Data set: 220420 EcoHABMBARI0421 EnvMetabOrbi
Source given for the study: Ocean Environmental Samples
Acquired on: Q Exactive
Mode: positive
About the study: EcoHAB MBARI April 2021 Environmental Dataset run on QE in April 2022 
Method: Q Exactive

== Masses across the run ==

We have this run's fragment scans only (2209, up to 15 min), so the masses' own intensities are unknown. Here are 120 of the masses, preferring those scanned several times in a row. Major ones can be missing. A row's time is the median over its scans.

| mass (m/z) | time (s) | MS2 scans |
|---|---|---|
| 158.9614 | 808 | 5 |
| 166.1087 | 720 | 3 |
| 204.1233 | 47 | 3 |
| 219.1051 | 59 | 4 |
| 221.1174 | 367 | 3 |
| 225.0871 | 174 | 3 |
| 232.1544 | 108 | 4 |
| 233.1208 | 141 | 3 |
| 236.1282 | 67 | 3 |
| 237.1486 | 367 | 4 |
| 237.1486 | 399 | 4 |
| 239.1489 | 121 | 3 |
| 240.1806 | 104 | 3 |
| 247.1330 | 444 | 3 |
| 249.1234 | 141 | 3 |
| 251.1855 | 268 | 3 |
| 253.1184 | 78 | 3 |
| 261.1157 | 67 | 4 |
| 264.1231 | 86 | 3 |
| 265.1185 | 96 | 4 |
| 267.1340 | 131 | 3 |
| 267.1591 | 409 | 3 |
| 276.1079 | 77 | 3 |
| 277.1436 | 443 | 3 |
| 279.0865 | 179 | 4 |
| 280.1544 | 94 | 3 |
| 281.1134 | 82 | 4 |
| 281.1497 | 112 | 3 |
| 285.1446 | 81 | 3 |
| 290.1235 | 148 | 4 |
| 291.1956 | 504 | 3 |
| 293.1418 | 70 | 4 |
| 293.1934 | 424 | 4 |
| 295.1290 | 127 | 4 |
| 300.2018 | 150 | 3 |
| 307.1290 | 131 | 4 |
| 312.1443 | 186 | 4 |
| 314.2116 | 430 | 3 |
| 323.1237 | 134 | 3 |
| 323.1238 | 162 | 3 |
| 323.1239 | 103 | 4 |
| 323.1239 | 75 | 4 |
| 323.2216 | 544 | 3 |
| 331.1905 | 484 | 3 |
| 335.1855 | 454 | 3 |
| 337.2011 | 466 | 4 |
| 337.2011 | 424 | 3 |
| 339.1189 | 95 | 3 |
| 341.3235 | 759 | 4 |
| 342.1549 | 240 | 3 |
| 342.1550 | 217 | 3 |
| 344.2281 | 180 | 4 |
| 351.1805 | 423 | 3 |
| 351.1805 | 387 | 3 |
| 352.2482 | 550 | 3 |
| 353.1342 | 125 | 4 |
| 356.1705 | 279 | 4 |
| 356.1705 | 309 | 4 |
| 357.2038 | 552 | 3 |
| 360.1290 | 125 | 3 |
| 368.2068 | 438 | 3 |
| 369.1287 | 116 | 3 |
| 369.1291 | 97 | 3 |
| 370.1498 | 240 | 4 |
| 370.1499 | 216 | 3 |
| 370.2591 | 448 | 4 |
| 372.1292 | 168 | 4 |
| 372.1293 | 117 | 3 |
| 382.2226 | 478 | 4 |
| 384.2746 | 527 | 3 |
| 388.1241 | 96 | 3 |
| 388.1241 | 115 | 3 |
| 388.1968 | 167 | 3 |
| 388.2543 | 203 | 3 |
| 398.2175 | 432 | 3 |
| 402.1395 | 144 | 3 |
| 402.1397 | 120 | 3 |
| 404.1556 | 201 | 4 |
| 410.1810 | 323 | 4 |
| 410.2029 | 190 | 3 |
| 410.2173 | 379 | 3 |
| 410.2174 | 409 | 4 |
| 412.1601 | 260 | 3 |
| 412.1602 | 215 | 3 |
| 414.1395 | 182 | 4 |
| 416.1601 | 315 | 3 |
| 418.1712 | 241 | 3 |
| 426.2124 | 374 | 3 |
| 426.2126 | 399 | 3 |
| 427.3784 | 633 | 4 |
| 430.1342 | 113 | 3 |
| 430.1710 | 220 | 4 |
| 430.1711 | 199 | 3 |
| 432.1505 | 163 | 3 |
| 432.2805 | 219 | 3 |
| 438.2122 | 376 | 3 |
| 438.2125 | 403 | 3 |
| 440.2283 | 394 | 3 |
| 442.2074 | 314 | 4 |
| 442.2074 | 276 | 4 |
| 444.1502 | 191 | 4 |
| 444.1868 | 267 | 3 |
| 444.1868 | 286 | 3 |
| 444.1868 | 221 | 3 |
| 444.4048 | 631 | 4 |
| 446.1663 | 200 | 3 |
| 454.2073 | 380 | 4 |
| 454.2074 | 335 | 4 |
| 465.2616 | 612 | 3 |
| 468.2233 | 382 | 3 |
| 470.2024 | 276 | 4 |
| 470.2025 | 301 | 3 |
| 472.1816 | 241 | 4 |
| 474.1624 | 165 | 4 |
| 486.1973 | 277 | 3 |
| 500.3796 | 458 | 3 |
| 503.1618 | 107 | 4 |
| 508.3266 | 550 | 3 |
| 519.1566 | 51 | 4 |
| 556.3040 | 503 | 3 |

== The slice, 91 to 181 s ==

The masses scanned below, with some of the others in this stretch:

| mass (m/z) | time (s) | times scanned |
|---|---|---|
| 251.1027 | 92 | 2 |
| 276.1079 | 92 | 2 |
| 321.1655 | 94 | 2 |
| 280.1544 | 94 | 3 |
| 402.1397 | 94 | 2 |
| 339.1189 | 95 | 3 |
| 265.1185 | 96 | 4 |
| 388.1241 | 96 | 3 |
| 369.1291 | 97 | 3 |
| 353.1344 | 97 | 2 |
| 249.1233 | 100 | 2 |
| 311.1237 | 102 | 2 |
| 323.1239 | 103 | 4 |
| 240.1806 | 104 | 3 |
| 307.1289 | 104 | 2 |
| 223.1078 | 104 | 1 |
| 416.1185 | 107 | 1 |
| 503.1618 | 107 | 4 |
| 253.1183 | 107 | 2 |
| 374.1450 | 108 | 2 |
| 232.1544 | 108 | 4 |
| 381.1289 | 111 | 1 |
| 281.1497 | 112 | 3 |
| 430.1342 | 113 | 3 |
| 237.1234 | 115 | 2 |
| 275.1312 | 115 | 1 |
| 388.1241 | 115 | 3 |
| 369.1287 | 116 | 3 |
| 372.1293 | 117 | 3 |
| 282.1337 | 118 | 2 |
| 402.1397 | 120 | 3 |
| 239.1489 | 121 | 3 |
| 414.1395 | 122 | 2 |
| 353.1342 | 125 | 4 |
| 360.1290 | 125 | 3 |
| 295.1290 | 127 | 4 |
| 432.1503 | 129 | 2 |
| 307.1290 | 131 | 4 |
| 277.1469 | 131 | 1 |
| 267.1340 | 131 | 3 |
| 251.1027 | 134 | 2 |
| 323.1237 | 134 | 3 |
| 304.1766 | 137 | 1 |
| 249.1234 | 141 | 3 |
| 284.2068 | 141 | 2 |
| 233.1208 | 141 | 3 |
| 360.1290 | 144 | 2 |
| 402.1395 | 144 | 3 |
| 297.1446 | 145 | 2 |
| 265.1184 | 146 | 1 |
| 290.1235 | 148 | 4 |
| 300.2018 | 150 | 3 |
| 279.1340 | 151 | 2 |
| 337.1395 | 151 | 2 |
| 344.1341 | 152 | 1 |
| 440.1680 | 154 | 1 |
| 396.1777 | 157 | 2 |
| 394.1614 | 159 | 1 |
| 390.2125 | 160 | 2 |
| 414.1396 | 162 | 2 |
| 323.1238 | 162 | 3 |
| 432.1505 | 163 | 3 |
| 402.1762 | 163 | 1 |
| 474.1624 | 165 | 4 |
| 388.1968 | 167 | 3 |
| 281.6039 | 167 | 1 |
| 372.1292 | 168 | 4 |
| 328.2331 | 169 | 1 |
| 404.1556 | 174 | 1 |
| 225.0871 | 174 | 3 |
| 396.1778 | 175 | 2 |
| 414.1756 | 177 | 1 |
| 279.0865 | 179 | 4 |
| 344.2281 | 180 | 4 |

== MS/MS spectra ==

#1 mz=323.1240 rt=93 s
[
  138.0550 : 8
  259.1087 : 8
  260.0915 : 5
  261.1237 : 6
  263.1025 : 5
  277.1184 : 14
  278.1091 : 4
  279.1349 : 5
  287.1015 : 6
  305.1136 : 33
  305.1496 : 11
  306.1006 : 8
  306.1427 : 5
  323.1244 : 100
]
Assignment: Composition C15H19N2O6+; not identified further. Confidence 0.99.
Assigned peaks: 323.1244 = precursor | 305.1136 = C15H17N2O5+ | 279.1349 = C14H19N2O4+ | 277.1184 = C14H17N2O4+ | 263.1025 = C13H15N2O4+ | 261.1237 = C14H17N2O3+ | 260.0915 = C14H14NO4+ | 259.1087 = C14H15N2O3+ | 138.0550 = C7H8NO2+

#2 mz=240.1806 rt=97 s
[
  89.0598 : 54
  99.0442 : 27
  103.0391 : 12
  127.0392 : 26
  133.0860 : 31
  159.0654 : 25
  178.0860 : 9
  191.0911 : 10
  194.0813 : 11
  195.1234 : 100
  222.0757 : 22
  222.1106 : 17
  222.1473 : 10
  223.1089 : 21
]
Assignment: C10H26NO5+; most likely C10H22O5 as [M+NH4]+. No structure assigned. Confidence 0.90.
Assigned peaks: 195.1234 = C8H19O5+ | 103.0391 = C4H7O3+ | 99.0442 = C5H7O2+ | 89.0598 = C4H9O2+

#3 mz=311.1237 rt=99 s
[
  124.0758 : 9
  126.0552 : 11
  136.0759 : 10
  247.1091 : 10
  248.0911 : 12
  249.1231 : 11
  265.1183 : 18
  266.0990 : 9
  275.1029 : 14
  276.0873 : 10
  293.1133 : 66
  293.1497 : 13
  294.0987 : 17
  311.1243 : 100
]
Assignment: C14H19N2O6+; most likely C14H18N2O6 as [M+H]+. No structure assigned. Confidence 0.87.
Assigned peaks: 311.1243 = precursor | 293.1133 = C14H17N2O5+ | 276.0873 = C14H14NO5+ | 275.1029 = C14H15N2O4+ | 265.1183 = C13H17N2O4+ | 249.1231 = C13H17N2O3+ | 248.0911 = C13H14NO4+ | 136.0759 = C8H10NO+ | 126.0552 = C6H8NO2+ | 124.0758 = C7H10NO+

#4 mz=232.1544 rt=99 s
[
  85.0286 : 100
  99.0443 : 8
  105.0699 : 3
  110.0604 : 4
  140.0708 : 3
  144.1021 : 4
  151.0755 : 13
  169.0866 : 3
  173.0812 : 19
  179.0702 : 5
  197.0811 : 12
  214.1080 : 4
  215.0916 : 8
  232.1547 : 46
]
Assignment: [M+H]+ of CAR 4:0, C11H21NO4 (rule-based lipid annotation).
Assigned peaks: 232.1547 = precursor | 173.0812 = C8H13O4+ | 151.0755 = C9H11O2+ | 110.0604 = C6H8NO+ | 99.0443 = C5H7O2+ | 85.0286 = C4H5O2+

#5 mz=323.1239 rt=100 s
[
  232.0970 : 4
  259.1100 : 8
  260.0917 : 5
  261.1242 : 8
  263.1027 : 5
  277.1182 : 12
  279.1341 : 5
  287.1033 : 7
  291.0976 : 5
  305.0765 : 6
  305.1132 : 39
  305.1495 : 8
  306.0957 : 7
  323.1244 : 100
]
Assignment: Composition C15H19N2O6+; not identified further. Confidence 0.99.
Assigned peaks: 323.1244 = precursor | 305.1132 = C15H17N2O5+ | 291.0976 = C14H15N2O5+ | 287.1033 = C15H15N2O4+ | 279.1341 = C14H19N2O4+ | 277.1182 = C14H17N2O4+ | 263.1027 = C13H15N2O4+ | 261.1242 = C14H17N2O3+ | 260.0917 = C14H14NO4+ | 232.0970 = C13H14NO3+

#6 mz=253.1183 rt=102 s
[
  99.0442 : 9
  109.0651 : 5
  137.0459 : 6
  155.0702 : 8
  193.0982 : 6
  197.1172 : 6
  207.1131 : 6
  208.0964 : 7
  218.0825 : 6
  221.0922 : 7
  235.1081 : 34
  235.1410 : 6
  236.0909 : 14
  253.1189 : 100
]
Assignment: Composition C12H17N2O4+; not identified further. Confidence 0.99.
Assigned peaks: 253.1189 = precursor | 235.1081 = C12H15N2O3+ | 221.0922 = C11H13N2O3+ | 208.0964 = C11H14NO3+ | 207.1131 = C11H15N2O2+ | 197.1172 = C11H17O3+ | 193.0982 = C10H13N2O2+ | 155.0702 = C8H11O3+ | 109.0651 = C7H9O+ | 99.0442 = C5H7O2+

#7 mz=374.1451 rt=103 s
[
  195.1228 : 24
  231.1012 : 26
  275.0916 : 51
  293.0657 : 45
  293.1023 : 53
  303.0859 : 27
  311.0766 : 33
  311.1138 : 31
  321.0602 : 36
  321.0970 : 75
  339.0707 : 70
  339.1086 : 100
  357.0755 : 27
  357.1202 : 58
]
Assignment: C16H24NO9+; most likely C16H20O9 as [M+NH4]+. No structure assigned. Confidence 0.96.
Assigned peaks: 339.1086 = C16H19O8+ | 321.0970 = C16H17O7+ | 311.1138 = C15H19O7+ | 311.0766 = C14H15O8+ | 303.0859 = C16H15O6+ | 293.1023 = C15H17O6+ | 293.0657 = C14H13O7+ | 275.0916 = C15H15O5+ | 231.1012 = C14H15O3+ | 195.1228 = C8H19O5+

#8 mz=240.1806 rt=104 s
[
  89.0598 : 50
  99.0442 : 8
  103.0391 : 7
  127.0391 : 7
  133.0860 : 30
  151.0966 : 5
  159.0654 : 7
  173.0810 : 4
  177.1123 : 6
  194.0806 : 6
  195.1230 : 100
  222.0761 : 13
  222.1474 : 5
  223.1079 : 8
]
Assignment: C10H26NO5+; most likely C10H22O5 as [M+NH4]+. No structure assigned. Confidence 0.91. Likely class: Organooxygen compounds.
Assigned peaks: 195.1230 = C8H19O5+ | 177.1123 = C8H17O4+ | 151.0966 = C6H15O4+ | 103.0391 = C4H7O3+ | 99.0442 = C5H7O2+ | 89.0598 = C4H9O2+
Possible structures for C10H22O5 [M+NH4]+ (probability): 3,6,9,12-Tetraoxatetradecan-1-ol, CCOCCOCCOCCOCCO: 0.43 | other: 0.57

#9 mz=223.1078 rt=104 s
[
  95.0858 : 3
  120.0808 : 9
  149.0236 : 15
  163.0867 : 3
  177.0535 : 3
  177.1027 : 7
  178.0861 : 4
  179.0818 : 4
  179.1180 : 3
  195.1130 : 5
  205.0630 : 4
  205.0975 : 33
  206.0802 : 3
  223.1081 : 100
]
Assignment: Composition C11H15N2O3+; not identified further. Confidence 1.00.
Assigned peaks: 223.1081 = precursor | 205.0975 = C11H13N2O2+ | 195.1130 = C10H15N2O2+ | 179.1180 = C10H15N2O+ | 179.0818 = C9H11N2O2+ | 178.0861 = C10H12NO2+ | 177.1027 = C10H13N2O+ | 163.0867 = C9H11N2O+ | 149.0236 = C8H5O3+ | 120.0808 = C8H10N+ | 95.0858 = C7H11+

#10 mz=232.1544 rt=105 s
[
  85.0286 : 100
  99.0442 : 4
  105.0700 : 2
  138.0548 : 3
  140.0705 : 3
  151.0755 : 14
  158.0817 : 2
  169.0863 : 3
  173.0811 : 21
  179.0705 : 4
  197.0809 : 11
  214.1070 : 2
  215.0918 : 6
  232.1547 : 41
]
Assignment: Level 3: CAR 4:0 | C11H21NO4 | [M+H]+. The spectrum gives chain length, not branching or attachment site.
Assigned peaks: 232.1547 = precursor | 173.0811 = C8H13O4+ | 151.0755 = C9H11O2+ | 99.0442 = C5H7O2+ | 85.0286 = C4H5O2+

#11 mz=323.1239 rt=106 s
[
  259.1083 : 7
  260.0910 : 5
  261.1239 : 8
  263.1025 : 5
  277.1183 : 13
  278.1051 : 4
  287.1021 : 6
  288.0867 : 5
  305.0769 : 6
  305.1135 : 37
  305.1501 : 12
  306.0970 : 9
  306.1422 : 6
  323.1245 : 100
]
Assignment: Composition C15H19N2O6+; not identified further. Confidence 0.99.
Assigned peaks: 323.1245 = precursor | 306.0970 = C15H16NO6+ | 305.1135 = C15H17N2O5+ | 288.0867 = C15H14NO5+ | 287.1021 = C15H15N2O4+ | 277.1183 = C14H17N2O4+ | 263.1025 = C13H15N2O4+ | 261.1239 = C14H17N2O3+ | 259.1083 = C14H15N2O3+

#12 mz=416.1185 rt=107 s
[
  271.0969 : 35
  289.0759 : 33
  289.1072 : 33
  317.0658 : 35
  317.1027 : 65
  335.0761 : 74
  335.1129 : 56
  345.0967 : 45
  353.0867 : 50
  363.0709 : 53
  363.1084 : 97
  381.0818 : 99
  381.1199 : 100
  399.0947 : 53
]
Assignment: C17H22NO11+; most likely C17H18O11 as [M+NH4]+. No structure assigned. Confidence 0.93.
Assigned peaks: 381.0818 = C17H17O10+ | 363.0709 = C17H15O9+ | 353.0867 = C16H17O9+ | 335.0761 = C16H15O8+ | 317.0658 = C16H13O7+ | 289.1072 = C16H17O5+ | 289.0759 = C8H17O11+ | 271.0969 = C16H15O4+

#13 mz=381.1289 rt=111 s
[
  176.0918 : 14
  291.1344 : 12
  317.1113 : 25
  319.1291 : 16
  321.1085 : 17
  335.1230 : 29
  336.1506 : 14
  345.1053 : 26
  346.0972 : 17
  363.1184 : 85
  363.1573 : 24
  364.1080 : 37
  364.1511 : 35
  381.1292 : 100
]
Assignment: Composition C17H21N2O8+; not identified further.

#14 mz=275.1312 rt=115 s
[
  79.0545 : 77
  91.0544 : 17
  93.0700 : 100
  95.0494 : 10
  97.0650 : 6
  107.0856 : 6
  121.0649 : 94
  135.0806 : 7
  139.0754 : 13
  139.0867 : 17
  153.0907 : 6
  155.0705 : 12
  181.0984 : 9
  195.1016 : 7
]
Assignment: Candidate ion formulas, none certain: C13H23O4S+ 0.73. If right, neutral C13H22O4S, [M+H]+. If C13H23O4S+: assigned ions: 195.1016 C11H15O3+, 155.0705 C8H11O3+, 153.0907 C9H13O2+, 139.0754 C8H11O2+, 135.0806 C9H11O+, 121.0649 C8H9O+, 107.0856 C8H11+, 97.0650 C6H9O+, 95.0494 C6H7O+, 93.0700 C7H9+, 91.0544 C7H7+, 79.0545 C6H7+.

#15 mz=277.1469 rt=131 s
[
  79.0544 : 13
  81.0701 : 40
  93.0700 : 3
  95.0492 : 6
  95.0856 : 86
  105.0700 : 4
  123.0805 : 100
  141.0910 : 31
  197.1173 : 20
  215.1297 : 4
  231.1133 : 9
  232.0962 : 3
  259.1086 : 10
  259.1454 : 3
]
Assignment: Candidate ion formulas, none certain: C13H25O4S+ 0.60. If right, neutral C13H24O4S, [M+H]+. If C13H25O4S+: peaks explained: 197.1173 C11H17O3+, 141.0910 C8H13O2+, 123.0805 C8H11O+, 105.0700 C8H9+, 95.0856 C7H11+, 95.0492 C6H7O+, 81.0701 C6H9+, 79.0544 C6H7+.

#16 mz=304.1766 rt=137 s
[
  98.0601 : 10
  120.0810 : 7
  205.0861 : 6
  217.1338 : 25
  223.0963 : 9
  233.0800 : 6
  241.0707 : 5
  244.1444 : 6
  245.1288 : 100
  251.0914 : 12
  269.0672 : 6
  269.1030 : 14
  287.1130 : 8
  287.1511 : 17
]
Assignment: Mass differences fit NH3 to 287.1511. Fragments with one fitting formula: 98.0601 C5H8NO+.

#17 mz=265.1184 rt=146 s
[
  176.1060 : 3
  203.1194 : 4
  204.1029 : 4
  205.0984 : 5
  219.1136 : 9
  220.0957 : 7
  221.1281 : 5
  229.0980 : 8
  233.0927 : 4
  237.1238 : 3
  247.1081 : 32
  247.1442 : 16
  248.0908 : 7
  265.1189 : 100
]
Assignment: Ion formula probably C13H17N2O4+. Confidence 0.75.
Assigned peaks: 265.1189 = precursor | 247.1081 = C13H15N2O3+ | 237.1238 = C12H17N2O3+ | 233.0927 = C12H13N2O3+ | 229.0980 = C13H13N2O2+ | 221.1281 = C12H17N2O2+ | 219.1136 = C12H15N2O2+ | 204.1029 = C12H14NO2+

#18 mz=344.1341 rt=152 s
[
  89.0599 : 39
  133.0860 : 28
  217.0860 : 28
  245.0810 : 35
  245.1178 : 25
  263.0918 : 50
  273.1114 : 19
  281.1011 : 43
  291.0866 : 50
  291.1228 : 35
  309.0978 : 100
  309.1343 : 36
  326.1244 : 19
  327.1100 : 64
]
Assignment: C15H22NO8+; most likely C15H18O8 as [M+NH4]+. No structure assigned. Confidence 0.99.
Assigned peaks: 326.1244 = C15H20NO7+ | 309.0978 = C15H17O7+ | 291.0866 = C15H15O6+ | 263.0918 = C14H15O5+ | 245.0810 = C14H13O4+ | 217.0860 = C13H13O3+ | 133.0860 = C6H13O3+ | 89.0599 = C4H9O2+

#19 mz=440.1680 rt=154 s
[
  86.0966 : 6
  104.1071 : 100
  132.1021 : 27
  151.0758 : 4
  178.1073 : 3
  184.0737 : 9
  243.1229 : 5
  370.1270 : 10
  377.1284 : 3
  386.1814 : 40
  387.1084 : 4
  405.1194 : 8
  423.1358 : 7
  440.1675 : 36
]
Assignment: Fragments with one fitting formula: 132.1021 C6H14NO2+, 104.1071 C5H14NO+, 86.0966 C5H12N+. Commonly read as 104.1071 (choline), though other structures fit.

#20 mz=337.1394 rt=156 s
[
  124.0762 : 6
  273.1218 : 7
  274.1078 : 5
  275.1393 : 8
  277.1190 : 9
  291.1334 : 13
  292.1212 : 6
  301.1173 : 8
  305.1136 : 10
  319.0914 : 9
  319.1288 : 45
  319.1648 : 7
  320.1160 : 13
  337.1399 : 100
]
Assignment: C16H21N2O6+; most likely C16H20N2O6 as [M+H]+. No structure assigned. Confidence 0.77.
Assigned peaks: 337.1399 = precursor | 319.1288 = C16H19N2O5+ | 305.1136 = C15H17N2O5+ | 291.1334 = C15H19N2O4+ | 277.1190 = C14H17N2O4+ | 275.1393 = C15H19N2O3+ | 274.1078 = C15H16NO4+ | 273.1218 = C12H19NO6+• | 124.0762 = C7H10NO+

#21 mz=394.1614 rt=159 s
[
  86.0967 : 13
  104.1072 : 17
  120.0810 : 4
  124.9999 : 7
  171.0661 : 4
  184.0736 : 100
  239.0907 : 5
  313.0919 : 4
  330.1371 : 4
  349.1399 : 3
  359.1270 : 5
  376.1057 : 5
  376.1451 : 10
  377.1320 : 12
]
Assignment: Fragments with one fitting formula: 104.1072 C5H14NO+, 86.0967 C5H12N+. Commonly read as 104.1072 (choline), though other structures fit.

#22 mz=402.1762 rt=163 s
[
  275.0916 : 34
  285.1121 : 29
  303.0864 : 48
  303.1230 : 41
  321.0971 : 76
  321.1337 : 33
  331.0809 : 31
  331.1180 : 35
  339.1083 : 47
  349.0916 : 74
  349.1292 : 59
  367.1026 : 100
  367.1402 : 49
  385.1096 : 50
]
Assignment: Composition C18H28NO9+; not identified further. Confidence 0.99.
Assigned peaks: 367.1402 = C18H23O8+ | 349.1292 = C18H21O7+ | 339.1083 = C16H19O8+ | 331.1180 = C18H19O6+ | 321.1337 = C17H21O6+ | 321.0971 = C16H17O7+ | 303.1230 = C17H19O5+ | 303.0864 = C16H15O6+ | 285.1121 = C17H17O4+ | 275.0916 = C15H15O5+

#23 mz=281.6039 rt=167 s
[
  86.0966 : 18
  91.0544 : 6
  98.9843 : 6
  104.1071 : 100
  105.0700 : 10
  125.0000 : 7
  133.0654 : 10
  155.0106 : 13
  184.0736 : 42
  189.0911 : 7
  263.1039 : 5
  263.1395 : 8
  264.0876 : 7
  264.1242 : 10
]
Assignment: Not annotated.

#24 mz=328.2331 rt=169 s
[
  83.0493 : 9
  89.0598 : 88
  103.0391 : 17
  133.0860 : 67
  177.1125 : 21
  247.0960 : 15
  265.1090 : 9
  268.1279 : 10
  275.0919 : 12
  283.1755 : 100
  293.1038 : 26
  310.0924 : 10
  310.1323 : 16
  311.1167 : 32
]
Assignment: C14H34NO7+; most likely C14H30O7 as [M+NH4]+. No structure assigned. Confidence 0.96. Likely class: Organooxygen compounds.
Assigned peaks: 283.1755 = C12H27O7+ | 177.1125 = C8H17O4+ | 133.0860 = C6H13O3+ | 103.0391 = C4H7O3+ | 89.0598 = C4H9O2+ | 83.0493 = C5H7O+

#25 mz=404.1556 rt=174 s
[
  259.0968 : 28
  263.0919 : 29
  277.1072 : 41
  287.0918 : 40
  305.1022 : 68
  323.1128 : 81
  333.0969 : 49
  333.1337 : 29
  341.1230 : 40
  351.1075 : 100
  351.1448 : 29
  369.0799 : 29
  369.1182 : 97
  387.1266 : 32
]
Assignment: C17H26NO10+; most likely C17H22O10 as [M+NH4]+. No structure assigned. Confidence 0.98.
Assigned peaks: 369.1182 = C17H21O9+ | 351.1075 = C17H19O8+ | 341.1230 = C16H21O8+ | 333.0969 = C17H17O7+ | 323.1128 = C16H19O7+ | 305.1022 = C16H17O6+ | 287.0918 = C16H15O5+ | 277.1072 = C15H17O5+ | 263.0919 = C14H15O5+ | 259.0968 = C15H15O4+

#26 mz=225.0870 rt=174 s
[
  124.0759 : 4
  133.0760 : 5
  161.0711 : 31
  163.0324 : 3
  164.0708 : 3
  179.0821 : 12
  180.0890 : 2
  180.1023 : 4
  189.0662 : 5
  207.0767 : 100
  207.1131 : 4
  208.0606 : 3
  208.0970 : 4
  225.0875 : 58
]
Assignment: C10H13N2O4+; most likely C10H12N2O4 as [M+H]+. No structure assigned. Confidence 0.91.
Assigned peaks: 225.0875 = precursor | 207.0767 = C10H11N2O3+ | 189.0662 = C10H9N2O2+ | 179.0821 = C9H11N2O2+ | 161.0711 = C9H9N2O+ | 133.0760 = C8H9N2+ | 124.0759 = C7H10NO+

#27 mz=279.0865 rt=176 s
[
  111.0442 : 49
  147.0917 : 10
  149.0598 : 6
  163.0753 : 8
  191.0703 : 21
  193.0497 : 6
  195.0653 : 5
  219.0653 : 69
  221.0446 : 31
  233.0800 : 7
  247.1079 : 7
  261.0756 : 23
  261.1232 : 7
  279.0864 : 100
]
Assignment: Composition C14H15O6+; not identified further. Confidence 1.00.
Assigned peaks: 279.0864 = precursor | 261.0756 = C14H13O5+ | 221.0446 = C11H9O5+ | 219.0653 = C12H11O4+ | 195.0653 = C10H11O4+ | 193.0497 = C10H9O4+ | 191.0703 = C11H11O3+ | 163.0753 = C10H11O2+ | 149.0598 = C9H9O2+ | 111.0442 = C6H7O2+

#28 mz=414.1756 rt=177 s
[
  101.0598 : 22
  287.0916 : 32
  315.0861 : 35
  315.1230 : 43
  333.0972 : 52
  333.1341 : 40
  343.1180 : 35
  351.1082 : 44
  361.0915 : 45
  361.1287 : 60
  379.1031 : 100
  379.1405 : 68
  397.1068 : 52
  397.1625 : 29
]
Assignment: C19H28NO9+; most likely C19H24O9 as [M+NH4]+. No structure assigned. Confidence 0.95.
Assigned peaks: 361.1287 = C19H21O7+ | 351.1082 = C17H19O8+ | 343.1180 = C19H19O6+ | 333.1341 = C18H21O6+ | 333.0972 = C17H17O7+ | 315.1230 = C18H19O5+ | 315.0861 = C17H15O6+ | 287.0916 = C16H15O5+ | 101.0598 = C5H9O2+

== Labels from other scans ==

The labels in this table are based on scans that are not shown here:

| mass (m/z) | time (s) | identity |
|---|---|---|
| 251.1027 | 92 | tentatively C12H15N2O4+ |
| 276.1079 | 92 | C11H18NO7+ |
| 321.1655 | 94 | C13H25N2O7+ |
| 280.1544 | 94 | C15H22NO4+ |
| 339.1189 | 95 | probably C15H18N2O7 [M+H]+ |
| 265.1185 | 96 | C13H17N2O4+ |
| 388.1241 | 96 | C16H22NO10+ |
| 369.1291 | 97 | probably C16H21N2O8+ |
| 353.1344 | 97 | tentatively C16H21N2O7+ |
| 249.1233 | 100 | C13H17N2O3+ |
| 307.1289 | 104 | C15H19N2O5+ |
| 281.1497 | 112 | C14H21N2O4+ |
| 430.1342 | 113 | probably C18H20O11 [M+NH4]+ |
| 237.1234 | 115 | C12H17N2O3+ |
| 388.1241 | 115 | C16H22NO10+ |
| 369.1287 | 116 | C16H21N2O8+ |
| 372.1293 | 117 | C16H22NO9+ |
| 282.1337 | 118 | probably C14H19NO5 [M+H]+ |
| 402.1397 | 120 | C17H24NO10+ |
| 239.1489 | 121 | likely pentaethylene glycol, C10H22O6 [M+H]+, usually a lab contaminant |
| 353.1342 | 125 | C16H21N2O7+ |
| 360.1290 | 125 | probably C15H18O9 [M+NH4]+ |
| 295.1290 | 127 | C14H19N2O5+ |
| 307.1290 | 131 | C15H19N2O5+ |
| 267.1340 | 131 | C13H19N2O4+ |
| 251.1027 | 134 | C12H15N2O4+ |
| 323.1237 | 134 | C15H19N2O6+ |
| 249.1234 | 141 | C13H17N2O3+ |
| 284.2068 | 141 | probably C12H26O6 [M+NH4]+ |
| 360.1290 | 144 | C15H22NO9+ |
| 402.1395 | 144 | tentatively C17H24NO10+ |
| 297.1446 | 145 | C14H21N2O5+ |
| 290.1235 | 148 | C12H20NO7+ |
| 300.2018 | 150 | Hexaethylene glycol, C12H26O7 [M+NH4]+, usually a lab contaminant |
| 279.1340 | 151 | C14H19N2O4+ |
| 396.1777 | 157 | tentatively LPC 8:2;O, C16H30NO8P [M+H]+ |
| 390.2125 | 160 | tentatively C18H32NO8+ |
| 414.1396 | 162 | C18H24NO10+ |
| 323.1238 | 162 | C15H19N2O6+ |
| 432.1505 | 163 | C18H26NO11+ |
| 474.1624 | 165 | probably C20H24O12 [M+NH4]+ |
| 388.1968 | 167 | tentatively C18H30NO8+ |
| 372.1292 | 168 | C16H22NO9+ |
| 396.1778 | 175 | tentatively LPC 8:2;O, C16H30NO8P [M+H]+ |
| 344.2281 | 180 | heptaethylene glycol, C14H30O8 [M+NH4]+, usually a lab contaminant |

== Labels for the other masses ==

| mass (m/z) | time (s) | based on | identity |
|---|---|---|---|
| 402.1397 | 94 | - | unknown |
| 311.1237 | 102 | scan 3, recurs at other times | probably C14H18N2O6 [M+H]+ (perhaps background, or a peak's tail) |
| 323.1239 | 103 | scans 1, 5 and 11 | C15H19N2O6+ |
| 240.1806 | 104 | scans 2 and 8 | probably C10H22O5 [M+NH4]+ |
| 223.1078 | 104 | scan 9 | C11H15N2O3+ |
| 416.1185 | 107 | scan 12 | probably C17H18O11 [M+NH4]+ |
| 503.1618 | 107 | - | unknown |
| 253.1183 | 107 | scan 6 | C12H17N2O4+ |
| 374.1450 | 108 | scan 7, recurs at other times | probably C16H20O9 [M+NH4]+ (perhaps background, or a peak's tail) |
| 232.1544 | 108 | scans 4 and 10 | CAR 4:0, C11H21NO4 [M+H]+ |
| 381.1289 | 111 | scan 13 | probably C17H21N2O8+ |
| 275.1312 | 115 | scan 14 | unknown |
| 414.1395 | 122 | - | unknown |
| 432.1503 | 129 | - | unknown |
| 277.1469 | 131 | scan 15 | unknown |
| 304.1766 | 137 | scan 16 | unknown |
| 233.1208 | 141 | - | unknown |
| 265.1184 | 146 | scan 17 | tentatively C13H17N2O4+ |
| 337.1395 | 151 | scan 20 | probably C16H20N2O6 [M+H]+ |
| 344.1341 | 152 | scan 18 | probably C15H18O8 [M+NH4]+ |
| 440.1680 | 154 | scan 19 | unknown |
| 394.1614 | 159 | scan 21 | unknown |
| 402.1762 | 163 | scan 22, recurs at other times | C18H28NO9+ (perhaps background, or a peak's tail) |
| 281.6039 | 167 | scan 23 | unknown |
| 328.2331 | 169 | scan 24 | probably C14H30O7 [M+NH4]+ |
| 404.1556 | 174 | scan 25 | probably C17H22O10 [M+NH4]+ |
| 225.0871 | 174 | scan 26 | probably C10H12N2O4 [M+H]+ |
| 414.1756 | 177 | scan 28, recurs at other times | probably C19H24O9 [M+NH4]+ (perhaps background, or a peak's tail) |
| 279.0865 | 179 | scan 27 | C14H15O6+ |